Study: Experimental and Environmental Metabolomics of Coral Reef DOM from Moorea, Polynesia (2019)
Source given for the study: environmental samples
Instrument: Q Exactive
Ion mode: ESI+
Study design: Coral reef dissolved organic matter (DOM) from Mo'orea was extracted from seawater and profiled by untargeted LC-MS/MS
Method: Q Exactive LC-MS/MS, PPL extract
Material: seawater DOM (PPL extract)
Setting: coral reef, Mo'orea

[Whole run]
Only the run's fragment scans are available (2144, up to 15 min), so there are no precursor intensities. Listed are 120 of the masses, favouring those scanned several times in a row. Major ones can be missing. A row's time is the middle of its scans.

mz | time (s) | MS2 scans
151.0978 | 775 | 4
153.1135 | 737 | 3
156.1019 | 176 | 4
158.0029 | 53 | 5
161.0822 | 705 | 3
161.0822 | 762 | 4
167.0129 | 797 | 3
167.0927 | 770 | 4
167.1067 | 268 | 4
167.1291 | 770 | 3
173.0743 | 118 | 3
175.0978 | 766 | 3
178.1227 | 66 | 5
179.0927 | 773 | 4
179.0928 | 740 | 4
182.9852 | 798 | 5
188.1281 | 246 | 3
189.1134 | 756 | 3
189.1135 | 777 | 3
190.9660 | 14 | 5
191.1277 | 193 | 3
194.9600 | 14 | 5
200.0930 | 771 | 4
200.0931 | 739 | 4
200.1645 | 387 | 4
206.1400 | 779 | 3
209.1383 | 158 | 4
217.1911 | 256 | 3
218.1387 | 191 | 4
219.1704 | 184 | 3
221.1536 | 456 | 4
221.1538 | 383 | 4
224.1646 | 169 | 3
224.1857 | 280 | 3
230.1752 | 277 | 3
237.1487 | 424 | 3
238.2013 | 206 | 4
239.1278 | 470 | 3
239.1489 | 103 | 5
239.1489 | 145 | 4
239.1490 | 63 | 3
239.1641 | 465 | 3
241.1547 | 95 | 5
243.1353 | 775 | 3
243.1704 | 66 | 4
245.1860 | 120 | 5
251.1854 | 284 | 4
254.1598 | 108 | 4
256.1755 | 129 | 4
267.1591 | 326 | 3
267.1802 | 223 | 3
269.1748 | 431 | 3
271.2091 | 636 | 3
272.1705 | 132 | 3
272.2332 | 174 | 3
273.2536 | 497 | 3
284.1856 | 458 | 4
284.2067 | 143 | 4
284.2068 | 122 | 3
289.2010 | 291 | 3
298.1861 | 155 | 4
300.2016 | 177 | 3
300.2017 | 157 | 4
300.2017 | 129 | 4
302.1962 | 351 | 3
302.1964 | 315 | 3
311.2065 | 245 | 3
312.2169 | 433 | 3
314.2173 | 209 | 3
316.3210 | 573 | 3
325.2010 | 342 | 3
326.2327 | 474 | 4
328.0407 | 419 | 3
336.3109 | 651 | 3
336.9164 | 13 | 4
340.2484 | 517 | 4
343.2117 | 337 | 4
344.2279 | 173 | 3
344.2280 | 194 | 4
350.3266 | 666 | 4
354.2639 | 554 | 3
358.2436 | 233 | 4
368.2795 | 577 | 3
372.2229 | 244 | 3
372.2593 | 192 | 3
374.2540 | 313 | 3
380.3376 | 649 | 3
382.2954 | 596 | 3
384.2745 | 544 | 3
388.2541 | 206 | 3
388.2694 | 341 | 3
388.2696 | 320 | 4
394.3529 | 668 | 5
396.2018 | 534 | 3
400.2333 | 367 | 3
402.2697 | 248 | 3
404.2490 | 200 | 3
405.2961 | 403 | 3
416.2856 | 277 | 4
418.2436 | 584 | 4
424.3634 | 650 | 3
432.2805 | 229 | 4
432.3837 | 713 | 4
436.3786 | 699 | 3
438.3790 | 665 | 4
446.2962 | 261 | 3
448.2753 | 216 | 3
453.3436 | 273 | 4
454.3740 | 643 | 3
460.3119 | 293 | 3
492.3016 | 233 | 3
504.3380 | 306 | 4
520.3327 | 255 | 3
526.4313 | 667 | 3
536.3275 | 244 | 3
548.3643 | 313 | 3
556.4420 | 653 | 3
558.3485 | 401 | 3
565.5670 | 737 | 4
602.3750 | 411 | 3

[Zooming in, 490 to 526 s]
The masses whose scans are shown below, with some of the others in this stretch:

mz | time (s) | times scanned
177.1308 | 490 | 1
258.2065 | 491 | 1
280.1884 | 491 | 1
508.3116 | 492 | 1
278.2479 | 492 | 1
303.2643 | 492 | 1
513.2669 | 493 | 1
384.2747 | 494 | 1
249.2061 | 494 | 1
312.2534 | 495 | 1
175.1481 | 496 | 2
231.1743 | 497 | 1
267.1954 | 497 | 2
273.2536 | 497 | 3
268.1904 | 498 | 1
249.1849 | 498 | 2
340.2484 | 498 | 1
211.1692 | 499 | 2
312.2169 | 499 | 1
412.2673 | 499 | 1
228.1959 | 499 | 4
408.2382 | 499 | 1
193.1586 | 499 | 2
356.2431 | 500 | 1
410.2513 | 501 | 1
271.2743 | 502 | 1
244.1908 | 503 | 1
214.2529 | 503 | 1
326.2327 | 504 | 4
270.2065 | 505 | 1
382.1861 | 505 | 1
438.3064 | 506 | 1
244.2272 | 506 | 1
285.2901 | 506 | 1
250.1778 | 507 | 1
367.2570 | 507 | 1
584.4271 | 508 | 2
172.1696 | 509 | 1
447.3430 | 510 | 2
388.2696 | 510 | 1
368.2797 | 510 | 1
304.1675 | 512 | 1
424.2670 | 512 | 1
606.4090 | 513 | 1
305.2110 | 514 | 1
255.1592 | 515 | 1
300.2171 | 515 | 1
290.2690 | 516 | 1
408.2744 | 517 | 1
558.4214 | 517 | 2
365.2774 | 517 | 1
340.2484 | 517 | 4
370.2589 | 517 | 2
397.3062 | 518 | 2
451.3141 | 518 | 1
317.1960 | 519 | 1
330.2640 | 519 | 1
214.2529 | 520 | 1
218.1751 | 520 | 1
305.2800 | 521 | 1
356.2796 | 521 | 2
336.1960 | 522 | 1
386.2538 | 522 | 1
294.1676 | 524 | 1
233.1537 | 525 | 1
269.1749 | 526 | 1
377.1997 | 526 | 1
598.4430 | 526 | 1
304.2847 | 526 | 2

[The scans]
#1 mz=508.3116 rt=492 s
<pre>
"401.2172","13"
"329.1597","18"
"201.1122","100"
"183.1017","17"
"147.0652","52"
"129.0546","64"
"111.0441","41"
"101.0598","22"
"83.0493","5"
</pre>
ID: [M+NH4]+ of C24H42O10, probably O=C(CCCCC(=O)OCCCCOC(=O)CCCCC(=O)OCCCCO)OCCCCO. (p = 0.78). Class: Carboxylic acids and derivatives.
Ranked candidates for C24H42O10 [M+NH4]+:
  O=C(CCCCC(=O)OCCCCOC(=O)CCCCC(=O)OCCCCO)OCCCCO, p=78%
  none of these, p=22%
Assigned peaks:
  201.1122 C10H17O4+ from *C(=O)CCCCC(=O)OCCCCO
  183.1017 C10H15O3+
  147.0652 C6H11O4+
  129.0546 C6H9O3+
  111.0441 C6H7O2+
  101.0598 C5H9O2+
  83.0493 C5H7O+

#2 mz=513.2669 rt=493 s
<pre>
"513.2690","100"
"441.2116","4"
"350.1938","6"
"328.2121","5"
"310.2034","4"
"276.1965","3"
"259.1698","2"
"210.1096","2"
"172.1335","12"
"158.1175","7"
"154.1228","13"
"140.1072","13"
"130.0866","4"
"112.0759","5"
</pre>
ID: Comes out with scan 1, and the two masses fit one molecule, C24H42O10, as [M+NH4]+ there and [M+Na]+ here. That would make the ion C24H42NaO10+.

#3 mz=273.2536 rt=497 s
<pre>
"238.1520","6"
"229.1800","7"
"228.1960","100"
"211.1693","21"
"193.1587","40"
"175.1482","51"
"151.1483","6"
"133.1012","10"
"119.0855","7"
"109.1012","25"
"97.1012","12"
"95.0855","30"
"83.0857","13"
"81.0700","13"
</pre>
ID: Mass differences fit C2H7N to 228.1960. By mass alone: 151.1483 C11H19+, 109.1012 C8H13+, 97.1012 C7H13+, 95.0855 C7H11+, 83.0857 C6H11+, 81.0700 C6H9+. Formula candidates: C15H33N2O2+ 0.12. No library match.

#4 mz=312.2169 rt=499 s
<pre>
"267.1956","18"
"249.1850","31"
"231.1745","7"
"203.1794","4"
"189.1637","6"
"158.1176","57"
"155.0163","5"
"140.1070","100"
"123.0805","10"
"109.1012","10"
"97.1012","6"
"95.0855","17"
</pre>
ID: Ion formula C17H30NO4+; adduct and structure open. (p = 1.00).
Assigned peaks:
  267.1956 C16H27O3+ loss of CH3NO
  249.1850 C16H25O2+ loss of CH5NO2
  231.1745 C16H23O+
  203.1794 C15H23+
  189.1637 C14H21+
  158.1176 C8H16NO2+
  140.1070 C8H14NO+
  123.0805 C8H11O+
  109.1012 C8H13+
  97.1012 C7H13+
  95.0855 C7H11+

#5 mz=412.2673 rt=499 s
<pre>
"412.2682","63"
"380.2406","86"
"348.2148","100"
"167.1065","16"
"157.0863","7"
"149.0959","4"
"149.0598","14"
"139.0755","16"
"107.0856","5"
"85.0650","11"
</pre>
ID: Best ion formula, uncertain: C20H39NNaO6+. This ion alone may not settle the call. (p = 0.55).
Assigned peaks:
  412.2682 C20H39NNaO6+ (precursor)
  380.2406 C19H35NNaO5+ loss of CH4O
  167.1065 C10H15O2+
  157.0863 C8H13O3+
  149.0959 C10H13O+
  149.0598 C9H9O2+
  139.0755 C8H11O2+
  107.0856 C8H11+
  85.0650 C5H9O+

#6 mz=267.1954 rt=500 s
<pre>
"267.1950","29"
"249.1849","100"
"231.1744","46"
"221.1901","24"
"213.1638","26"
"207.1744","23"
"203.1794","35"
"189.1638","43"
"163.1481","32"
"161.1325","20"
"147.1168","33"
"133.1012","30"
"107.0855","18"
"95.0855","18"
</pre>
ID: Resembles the [M+H-H2O]+ spectrum of 12,15-dihydroxy-7-methyl-8-oxabicyclo[11.3.0]hexadeca-2,10-dien-9-one (CC1CCCC=CC2CC(O)CC2C(O)C=CC(=O)O1, m/z 263.1642); the precursor differs by +H4. Ion formula C16H27O3+. Likely change: four more hydrogens. The scaffold is a hypothesis.
Assigned peaks:
  267.1950 C16H27O3+ (precursor)
  249.1849 C16H25O2+ loss of H2O
  231.1744 C16H23O+ loss of 2 H2O
  221.1901 C15H25O+ loss of CH2O2
  213.1638 C16H21+ loss of 3 H2O
  207.1744 C14H23O+ loss of C2H4O2
  203.1794 C15H23+ loss of CH2O2 + H2O
  189.1638 C14H21+ loss of C2H6O3
  163.1481 C12H19+
  161.1325 C12H17+
  147.1168 C11H15+
  133.1012 C10H13+
  107.0855 C8H11+
  95.0855 C7H11+

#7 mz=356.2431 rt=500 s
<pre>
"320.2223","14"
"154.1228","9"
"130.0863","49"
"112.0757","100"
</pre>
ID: C19H34NO5+; most likely C19H33NO5 as [M+H]+. No structure assigned. (p = 0.85).
Assigned peaks:
  320.2223 C19H30NO3+ loss of 2 H2O
  154.1228 C9H16NO+
  130.0863 C6H12NO2+
  112.0757 C6H10NO+

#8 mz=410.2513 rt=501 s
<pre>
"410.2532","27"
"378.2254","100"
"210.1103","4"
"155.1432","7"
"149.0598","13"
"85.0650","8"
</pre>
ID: Ion formula C20H37NNaO6+; adduct and structure open. This ion alone may not settle the call. (p = 0.93).
Assigned peaks:
  410.2532 C20H37NNaO6+ (precursor)
  378.2254 C19H33NNaO5+ loss of CH4O
  210.1103 C9H17NNaO3+
  155.1432 C10H19O+
  149.0598 C9H9O2+
  85.0650 C5H9O+

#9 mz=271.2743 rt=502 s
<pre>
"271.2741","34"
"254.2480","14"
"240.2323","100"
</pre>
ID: Tentatively N-[3-(methylamino)propyl]dodecanamide, CCCCCCCCCCCC(=O)NCCCNC or a related isomer (C16H34N2O, [M+H]+). (p = 0.66).
Assigned peaks:
  271.2741 C16H35N2O+ (precursor)
  254.2480 C16H32NO+ loss of NH3
  240.2323 C15H30NO+ loss of CH5N

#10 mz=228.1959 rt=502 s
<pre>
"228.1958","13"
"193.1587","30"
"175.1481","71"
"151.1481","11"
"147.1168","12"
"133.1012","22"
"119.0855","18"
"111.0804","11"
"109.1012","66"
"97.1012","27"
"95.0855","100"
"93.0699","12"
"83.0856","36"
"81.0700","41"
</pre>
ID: Ion formula C13H26NO2+; adduct and structure open. (p = 1.00). Class: Fatty Acyls.
Assigned peaks:
  228.1958 C13H26NO2+ (precursor)
  193.1587 C13H21O+ loss of H2O + NH3
  175.1481 C13H19+ loss of 2 H2O + NH3
  151.1481 C11H19+ loss of C2H7NO2
  147.1168 C11H15+
  133.1012 C10H13+
  119.0855 C9H11+
  111.0804 C7H11O+
  109.1012 C8H13+
  97.1012 C7H13+
  95.0855 C7H11+
  93.0699 C7H9+
  83.0856 C6H11+
  81.0700 C6H9+

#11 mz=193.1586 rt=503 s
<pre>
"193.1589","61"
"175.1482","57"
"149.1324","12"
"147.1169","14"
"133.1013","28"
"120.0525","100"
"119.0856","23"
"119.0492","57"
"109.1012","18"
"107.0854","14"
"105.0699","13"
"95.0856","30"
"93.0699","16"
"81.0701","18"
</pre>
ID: Ion formula C13H21O+; adduct and structure open. May be an in-source fragment. (p = 1.00).
Assigned peaks:
  193.1589 C13H21O+ (precursor)
  175.1482 C13H19+ loss of H2O
  149.1324 C11H17+ loss of C2H4O
  147.1169 C11H15+ loss of C2H6O
  133.1013 C10H13+ loss of C3H8O
  119.0856 C9H11+ loss of C4H10O
  109.1012 C8H13+ loss of C5H8O
  107.0854 C8H11+ loss of C5H10O
  105.0699 C8H9+ loss of C5H12O
  95.0856 C7H11+ loss of C6H10O
  93.0699 C7H9+
  81.0701 C6H9+

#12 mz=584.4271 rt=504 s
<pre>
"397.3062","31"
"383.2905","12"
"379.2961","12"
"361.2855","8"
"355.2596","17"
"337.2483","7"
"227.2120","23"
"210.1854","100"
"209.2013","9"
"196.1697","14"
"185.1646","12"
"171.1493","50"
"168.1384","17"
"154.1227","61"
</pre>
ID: Best ion formula, uncertain: C31H58N3O7+. This ion alone may not settle the call. (p = 0.58).
Assigned peaks:
  397.3062 C22H41N2O4+
  383.2905 C21H39N2O4+
  379.2961 C22H39N2O3+
  361.2855 C22H37N2O2+
  355.2596 C19H35N2O4+
  337.2483 C19H33N2O3+
  227.2120 C13H27N2O+
  210.1854 C13H24NO+
  209.2013 C13H25N2+
  196.1697 C12H22NO+
  185.1646 C10H21N2O+
  171.1493 C9H19N2O+
  168.1384 C10H18NO+
  154.1227 C9H16NO+

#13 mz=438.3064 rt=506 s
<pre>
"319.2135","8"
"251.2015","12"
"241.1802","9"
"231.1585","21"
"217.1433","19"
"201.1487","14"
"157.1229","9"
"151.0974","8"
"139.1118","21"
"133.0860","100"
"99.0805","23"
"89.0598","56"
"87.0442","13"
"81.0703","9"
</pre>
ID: C21H44NO8+; most likely C21H40O8 as [M+NH4]+. No structure assigned. (p = 0.98).
Assigned peaks:
  231.1585 C12H23O4+
  217.1433 C11H21O4+
  201.1487 C11H21O3+
  157.1229 C9H17O2+
  151.0974 C6H15O4+
  139.1118 C9H15O+
  133.0860 C6H13O3+
  99.0805 C6H11O+
  89.0598 C4H9O2+
  87.0442 C4H7O2+
  81.0703 C6H9+

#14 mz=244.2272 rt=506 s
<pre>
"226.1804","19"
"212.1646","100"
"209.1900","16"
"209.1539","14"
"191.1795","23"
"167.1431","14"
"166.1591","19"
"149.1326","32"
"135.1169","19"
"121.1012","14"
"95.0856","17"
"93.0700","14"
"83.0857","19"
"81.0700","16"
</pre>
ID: Ion formula C14H30NO2+; adduct and structure open. (p = 0.97).
Assigned peaks:
  209.1900 C14H25O+ loss of H2O + NH3
  191.1795 C14H23+ loss of 2 H2O + NH3
  167.1431 C11H19O+
  166.1591 C11H20N+
  149.1326 C11H17+
  121.1012 C9H13+
  95.0856 C7H11+
  93.0700 C7H9+
  83.0857 C6H11+
  81.0700 C6H9+

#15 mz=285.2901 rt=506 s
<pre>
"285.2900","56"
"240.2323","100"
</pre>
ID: Likely N-[3-(Dimethylamino)propyl]dodecanamide, CCCCCCCCCCCC(=O)NCCCN(C)C or a close isomer (C17H36N2O, [M+H]+). (p = 0.89). Class: Fatty Acyls.
Assigned peaks:
  285.2900 C17H37N2O+ (precursor)
  240.2323 C15H30NO+ loss of C2H7N

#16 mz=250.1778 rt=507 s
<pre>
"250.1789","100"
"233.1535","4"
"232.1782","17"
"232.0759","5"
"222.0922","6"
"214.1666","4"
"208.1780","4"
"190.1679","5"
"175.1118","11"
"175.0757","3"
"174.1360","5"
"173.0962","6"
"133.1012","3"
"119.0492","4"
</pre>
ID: Ion formula C13H25NNaO2+; adduct and structure open. This ion alone may not settle the call.

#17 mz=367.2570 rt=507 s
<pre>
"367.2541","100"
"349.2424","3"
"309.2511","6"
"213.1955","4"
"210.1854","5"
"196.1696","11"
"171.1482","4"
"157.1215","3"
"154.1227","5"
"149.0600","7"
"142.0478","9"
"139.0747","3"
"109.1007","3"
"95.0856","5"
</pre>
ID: By mass alone: 154.1227 C9H16NO+, 95.0856 C7H11+. Formula: undetermined. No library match.

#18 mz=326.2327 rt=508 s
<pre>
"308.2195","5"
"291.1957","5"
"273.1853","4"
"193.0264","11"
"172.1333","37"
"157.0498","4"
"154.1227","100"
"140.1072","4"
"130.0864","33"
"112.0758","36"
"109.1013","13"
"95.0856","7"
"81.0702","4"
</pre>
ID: Ion formula C18H32NO4+; adduct and structure open. (p = 1.00).
Assigned peaks:
  291.1957 C18H27O3+ loss of H2O + NH3
  273.1853 C18H25O2+ loss of 2 H2O + NH3
  172.1333 C9H18NO2+
  157.0498 C7H9O4+
  154.1227 C9H16NO+
  140.1072 C8H14NO+
  130.0864 C6H12NO2+
  112.0758 C6H10NO+
  109.1013 C8H13+
  95.0856 C7H11+
  81.0702 C6H9+

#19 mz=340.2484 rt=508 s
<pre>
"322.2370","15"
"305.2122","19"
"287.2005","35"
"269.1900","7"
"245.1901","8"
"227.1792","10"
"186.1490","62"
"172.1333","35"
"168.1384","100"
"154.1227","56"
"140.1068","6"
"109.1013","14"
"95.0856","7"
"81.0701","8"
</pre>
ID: Ion formula C19H34NO4+; adduct and structure open. (p = 1.00).
Assigned peaks:
  322.2370 C19H32NO3+ loss of H2O
  305.2122 C19H29O3+ loss of H2O + NH3
  287.2005 C19H27O2+ loss of 2 H2O + NH3
  269.1900 C19H25O+
  245.1901 C17H25O+
  227.1792 C17H23+
  186.1490 C10H20NO2+
  172.1333 C9H18NO2+
  168.1384 C10H18NO+
  154.1227 C9H16NO+
  109.1013 C8H13+
  95.0856 C7H11+
  81.0701 C6H9+

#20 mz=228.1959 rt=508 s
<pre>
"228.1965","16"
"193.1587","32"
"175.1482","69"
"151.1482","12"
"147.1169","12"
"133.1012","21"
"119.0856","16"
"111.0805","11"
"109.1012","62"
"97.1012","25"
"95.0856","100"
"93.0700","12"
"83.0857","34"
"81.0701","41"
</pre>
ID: Ion formula C13H26NO2+; adduct and structure open. (p = 1.00). Class: Fatty Acyls.
Assigned peaks:
  228.1965 C13H26NO2+ (precursor)
  193.1587 C13H21O+ loss of H2O + NH3
  175.1482 C13H19+ loss of 2 H2O + NH3
  151.1482 C11H19+ loss of C2H7NO2
  147.1169 C11H15+
  133.1012 C10H13+
  119.0856 C9H11+
  111.0805 C7H11O+
  109.1012 C8H13+
  97.1012 C7H13+
  95.0856 C7H11+
  93.0700 C7H9+
  83.0857 C6H11+
  81.0701 C6H9+

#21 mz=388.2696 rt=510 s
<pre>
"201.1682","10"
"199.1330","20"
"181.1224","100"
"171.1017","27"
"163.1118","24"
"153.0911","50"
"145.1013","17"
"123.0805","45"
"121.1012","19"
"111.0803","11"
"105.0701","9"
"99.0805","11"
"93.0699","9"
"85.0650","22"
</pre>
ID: C20H38NO6+; most likely C20H34O6 as [M+NH4]+. No structure assigned. (p = 0.90).
Assigned peaks:
  199.1330 C11H19O3+
  181.1224 C11H17O2+
  171.1017 C9H15O3+
  163.1118 C11H15O+
  153.0911 C9H13O2+
  145.1013 C11H13+
  123.0805 C8H11O+
  121.1012 C9H13+
  111.0803 C7H11O+
  105.0701 C8H9+
  99.0805 C6H11O+
  93.0699 C7H9+
  85.0650 C5H9O+

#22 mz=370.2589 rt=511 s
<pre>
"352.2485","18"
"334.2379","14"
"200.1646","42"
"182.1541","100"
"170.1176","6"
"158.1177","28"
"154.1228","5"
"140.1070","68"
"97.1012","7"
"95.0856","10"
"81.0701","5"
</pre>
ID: Ion formula C20H36NO5+; adduct and structure open. (p = 1.00).
Assigned peaks:
  352.2485 C20H34NO4+ loss of H2O
  334.2379 C20H32NO3+ loss of 2 H2O
  200.1646 C11H22NO2+
  182.1541 C11H20NO+
  170.1176 C9H16NO2+
  158.1177 C8H16NO2+
  154.1228 C9H16NO+
  140.1070 C8H14NO+
  97.1012 C7H13+
  95.0856 C7H11+
  81.0701 C6H9+

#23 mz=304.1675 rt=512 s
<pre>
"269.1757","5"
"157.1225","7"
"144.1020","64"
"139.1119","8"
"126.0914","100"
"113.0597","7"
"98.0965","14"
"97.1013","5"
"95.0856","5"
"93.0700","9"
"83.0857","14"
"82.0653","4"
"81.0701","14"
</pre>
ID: By mass alone: 157.1225 C9H17O2+, 144.1020 C7H14NO2+, 139.1119 C9H15O+, 126.0914 C7H12NO+, 113.0597 C6H9O2+, 98.0965 C6H12N+, 93.0700 C7H9+, 83.0857 C6H11+, 81.0701 C6H9+. Formula candidates: C14H27NO4P+ 0.45. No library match.

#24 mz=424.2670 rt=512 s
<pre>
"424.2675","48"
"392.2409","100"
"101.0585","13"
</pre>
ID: C21H39NNaO6+; most likely C21H39NO6 as [M+Na]+. No structure assigned. (p = 0.95).
Assigned peaks:
  424.2675 C21H39NNaO6+ (precursor)
  392.2409 C20H35NNaO5+ loss of CH4O

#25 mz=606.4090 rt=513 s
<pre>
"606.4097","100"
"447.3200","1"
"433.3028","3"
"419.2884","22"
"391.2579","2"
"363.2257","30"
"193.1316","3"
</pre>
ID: Best ion formula, uncertain: C31H57N3NaO7+. (p = 0.74).
Assigned peaks:
  606.4097 C31H57N3NaO7+ (precursor)
  447.3200 C24H44N2NaO4+
  433.3028 C23H42N2NaO4+
  419.2884 C22H40N2NaO4+
  391.2579 C20H36N2NaO4+
  363.2257 C18H32N2NaO4+
  193.1316 C9H18N2NaO+

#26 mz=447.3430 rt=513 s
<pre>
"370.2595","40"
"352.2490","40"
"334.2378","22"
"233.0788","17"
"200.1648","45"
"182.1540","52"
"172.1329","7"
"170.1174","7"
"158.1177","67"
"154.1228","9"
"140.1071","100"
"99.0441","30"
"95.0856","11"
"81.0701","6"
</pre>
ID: Best ion formula, uncertain: C23H47N2O6+. (p = 0.54).
Assigned peaks:
  370.2595 C20H36NO5+
  352.2490 C20H34NO4+
  334.2378 C20H32NO3+
  200.1648 C11H22NO2+
  182.1540 C11H20NO+
  172.1329 C9H18NO2+
  170.1174 C9H16NO2+
  158.1177 C8H16NO2+
  154.1228 C9H16NO+
  140.1071 C8H14NO+
  99.0441 C5H7O2+
  95.0856 C7H11+
  81.0701 C6H9+

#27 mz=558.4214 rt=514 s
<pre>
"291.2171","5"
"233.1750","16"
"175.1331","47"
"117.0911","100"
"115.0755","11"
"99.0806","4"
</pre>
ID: [M+NH4]+ of C27H56O10; best candidate, uncertain: PPG (9), CC(O)COC(C)COC(C)COC(C)COC(C)COC(C)COC(C)COC(C)COC(C)CO. (p = 0.67). Class: Organooxygen compounds.
Ranked candidates for C27H56O10 [M+NH4]+:
  PPG (9), CC(O)COC(C)COC(C)COC(C)COC(C)COC(C)COC(C)COC(C)COC(C)CO, p=67%
  none of these, p=33%
Assigned peaks:
  291.2171 C15H31O5+
  233.1750 C12H25O4+
  175.1331 C9H19O3+
  117.0911 C6H13O2+
  115.0755 C6H11O2+
  99.0806 C6H11O+

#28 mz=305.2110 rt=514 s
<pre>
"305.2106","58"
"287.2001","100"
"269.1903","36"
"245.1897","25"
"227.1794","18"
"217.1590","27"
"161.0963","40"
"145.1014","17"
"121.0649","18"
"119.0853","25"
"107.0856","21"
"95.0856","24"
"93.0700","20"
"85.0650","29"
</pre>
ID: C19H29O3+; most likely C19H28O3 as [M+H]+. No structure assigned. (p = 0.76).
Assigned peaks:
  305.2106 C19H29O3+ (precursor)
  287.2001 C19H27O2+ loss of H2O
  269.1903 C19H25O+ loss of 2 H2O
  245.1897 C17H25O+ loss of C2H4O2
  227.1794 C17H23+ loss of C2H6O3
  217.1590 C15H21O+ loss of C4H8O2
  161.0963 C11H13O+
  145.1014 C11H13+
  121.0649 C8H9O+
  119.0853 C9H11+
  107.0856 C8H11+
  95.0856 C7H11+
  93.0700 C7H9+
  85.0650 C5H9O+

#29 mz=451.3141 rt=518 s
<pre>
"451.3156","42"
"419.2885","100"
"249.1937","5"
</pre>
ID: Best ion formula, uncertain: C23H44N2NaO5+. (p = 0.85).
Assigned peaks:
  451.3156 C23H44N2NaO5+ (precursor)
  419.2885 C22H40N2NaO4+ loss of CH4O
  249.1937 C13H26N2NaO+

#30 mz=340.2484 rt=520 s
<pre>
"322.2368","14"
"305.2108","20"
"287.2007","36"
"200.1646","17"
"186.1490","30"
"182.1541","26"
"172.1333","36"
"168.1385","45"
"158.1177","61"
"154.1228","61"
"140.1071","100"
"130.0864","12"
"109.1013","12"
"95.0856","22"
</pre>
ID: Ion formula C19H34NO4+; adduct and structure open. (p = 0.99).
Assigned peaks:
  305.2108 C19H29O3+ loss of H2O + NH3
  287.2007 C19H27O2+ loss of 2 H2O + NH3
  200.1646 C11H22NO2+
  186.1490 C10H20NO2+
  182.1541 C11H20NO+
  172.1333 C9H18NO2+
  168.1385 C10H18NO+
  158.1177 C8H16NO2+
  154.1228 C9H16NO+
  109.1013 C8H13+
  95.0856 C7H11+

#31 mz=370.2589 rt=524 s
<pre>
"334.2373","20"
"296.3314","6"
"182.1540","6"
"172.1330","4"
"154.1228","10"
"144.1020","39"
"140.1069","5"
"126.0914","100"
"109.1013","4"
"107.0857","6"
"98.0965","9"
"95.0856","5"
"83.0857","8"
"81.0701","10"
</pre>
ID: Ion formula C20H36NO5+; adduct and structure open. (p = 0.97).
Assigned peaks:
  334.2373 C20H32NO3+ loss of 2 H2O
  182.1540 C11H20NO+
  172.1330 C9H18NO2+
  154.1228 C9H16NO+
  144.1020 C7H14NO2+
  140.1069 C8H14NO+
  126.0914 C7H12NO+
  109.1013 C8H13+
  107.0857 C8H11+
  98.0965 C6H12N+
  95.0856 C7H11+
  83.0857 C6H11+
  81.0701 C6H9+

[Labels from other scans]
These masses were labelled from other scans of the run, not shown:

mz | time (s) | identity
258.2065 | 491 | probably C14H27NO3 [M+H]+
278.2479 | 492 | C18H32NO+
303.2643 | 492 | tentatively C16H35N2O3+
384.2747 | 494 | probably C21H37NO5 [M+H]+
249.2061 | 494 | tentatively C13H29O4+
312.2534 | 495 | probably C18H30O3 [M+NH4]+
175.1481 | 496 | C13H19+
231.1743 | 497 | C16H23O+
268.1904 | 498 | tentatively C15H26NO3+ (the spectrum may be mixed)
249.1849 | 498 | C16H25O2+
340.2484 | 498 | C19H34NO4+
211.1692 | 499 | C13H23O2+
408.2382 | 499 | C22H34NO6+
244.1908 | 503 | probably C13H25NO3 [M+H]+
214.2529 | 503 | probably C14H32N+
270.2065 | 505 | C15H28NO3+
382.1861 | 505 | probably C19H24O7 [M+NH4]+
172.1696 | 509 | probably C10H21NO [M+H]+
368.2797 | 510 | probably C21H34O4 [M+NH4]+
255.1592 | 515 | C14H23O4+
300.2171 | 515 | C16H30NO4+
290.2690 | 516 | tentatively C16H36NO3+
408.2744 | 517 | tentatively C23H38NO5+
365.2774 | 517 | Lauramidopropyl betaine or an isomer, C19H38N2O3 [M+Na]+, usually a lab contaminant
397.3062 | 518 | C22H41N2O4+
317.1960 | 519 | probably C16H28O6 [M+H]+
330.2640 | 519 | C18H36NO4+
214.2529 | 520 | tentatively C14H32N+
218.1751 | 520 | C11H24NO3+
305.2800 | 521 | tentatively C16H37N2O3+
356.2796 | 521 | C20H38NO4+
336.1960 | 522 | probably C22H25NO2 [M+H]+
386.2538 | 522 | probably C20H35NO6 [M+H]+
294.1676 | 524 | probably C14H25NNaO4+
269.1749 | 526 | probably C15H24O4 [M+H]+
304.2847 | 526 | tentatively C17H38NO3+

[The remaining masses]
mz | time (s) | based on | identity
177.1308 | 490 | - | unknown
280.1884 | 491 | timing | probably [M+Na]+ of the molecule that gives 258.2065 (C14H27NO3)
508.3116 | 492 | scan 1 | likely O=C(CCCCC(=O)OCCCCOC(=O)CCCCC(=O)OCCCCO)OCCCCO, C24H42O10 [M+NH4]+, usually a lab contaminant
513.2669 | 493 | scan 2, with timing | probably [M+Na]+ of the molecule that gives 508.3116 (C24H42O10), usually a lab contaminant
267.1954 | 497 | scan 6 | C16H27O3+
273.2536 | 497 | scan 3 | unknown
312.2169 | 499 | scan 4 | C17H30NO4+
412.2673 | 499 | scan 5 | tentatively C20H39NNaO6+
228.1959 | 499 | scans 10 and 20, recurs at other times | C13H26NO2+ (perhaps background, or a peak's tail)
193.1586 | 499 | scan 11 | C13H21O+
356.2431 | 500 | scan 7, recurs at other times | probably C19H33NO5 [M+H]+ (perhaps background, or a peak's tail)
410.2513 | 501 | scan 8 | probably C20H37NNaO6+
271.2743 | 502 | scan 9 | tentatively N-[3-(methylamino)propyl]dodecanamide or an isomer, C16H34N2O [M+H]+, usually a lab contaminant
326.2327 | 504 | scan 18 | C18H32NO4+
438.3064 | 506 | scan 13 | probably C21H40O8 [M+NH4]+
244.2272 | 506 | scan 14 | C14H30NO2+
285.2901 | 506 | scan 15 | likely N-[3-(Dimethylamino)propyl]dodecanamide or an isomer, C17H36N2O [M+H]+, usually a lab contaminant
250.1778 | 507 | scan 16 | probably C13H25NNaO2+
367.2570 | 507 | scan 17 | unknown
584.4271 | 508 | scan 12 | tentatively C31H58N3O7+
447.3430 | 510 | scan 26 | tentatively C23H47N2O6+
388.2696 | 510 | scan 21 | probably C20H34O6 [M+NH4]+
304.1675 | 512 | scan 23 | unknown
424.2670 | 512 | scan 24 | probably C21H39NO6 [M+Na]+
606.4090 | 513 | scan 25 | tentatively C31H57N3NaO7+
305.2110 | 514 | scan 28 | probably C19H28O3 [M+H]+
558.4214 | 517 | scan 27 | tentatively PPG (9), C27H56O10 [M+NH4]+, usually a lab contaminant
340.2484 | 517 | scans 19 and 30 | C19H34NO4+
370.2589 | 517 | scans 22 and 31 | C20H36NO5+
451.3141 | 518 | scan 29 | tentatively C23H44N2NaO5+
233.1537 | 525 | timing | probably [M+H-2H2O]+ of the molecule that gives 269.1749 (C15H24O4)
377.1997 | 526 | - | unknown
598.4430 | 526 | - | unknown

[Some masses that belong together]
- At 491 s, 2 masses probably come from one molecule, C14H27NO3: 258.2065 [M+H]+ and 280.1884 [M+Na]+.
- At 492 s, 2 masses probably come from one molecule, likely O=C(CCCCC(=O)OCCCCOC(=O)CCCCC(=O)OCCCCO)OCCCCO (C24H42O10), usually a lab contaminant: 508.3116 [M+NH4]+ and 513.2669 [M+Na]+.
- At 526 s, 2 masses probably come from one molecule, C15H24O4: 269.1749 [M+H]+ and 233.1537 [M+H-2H2O]+.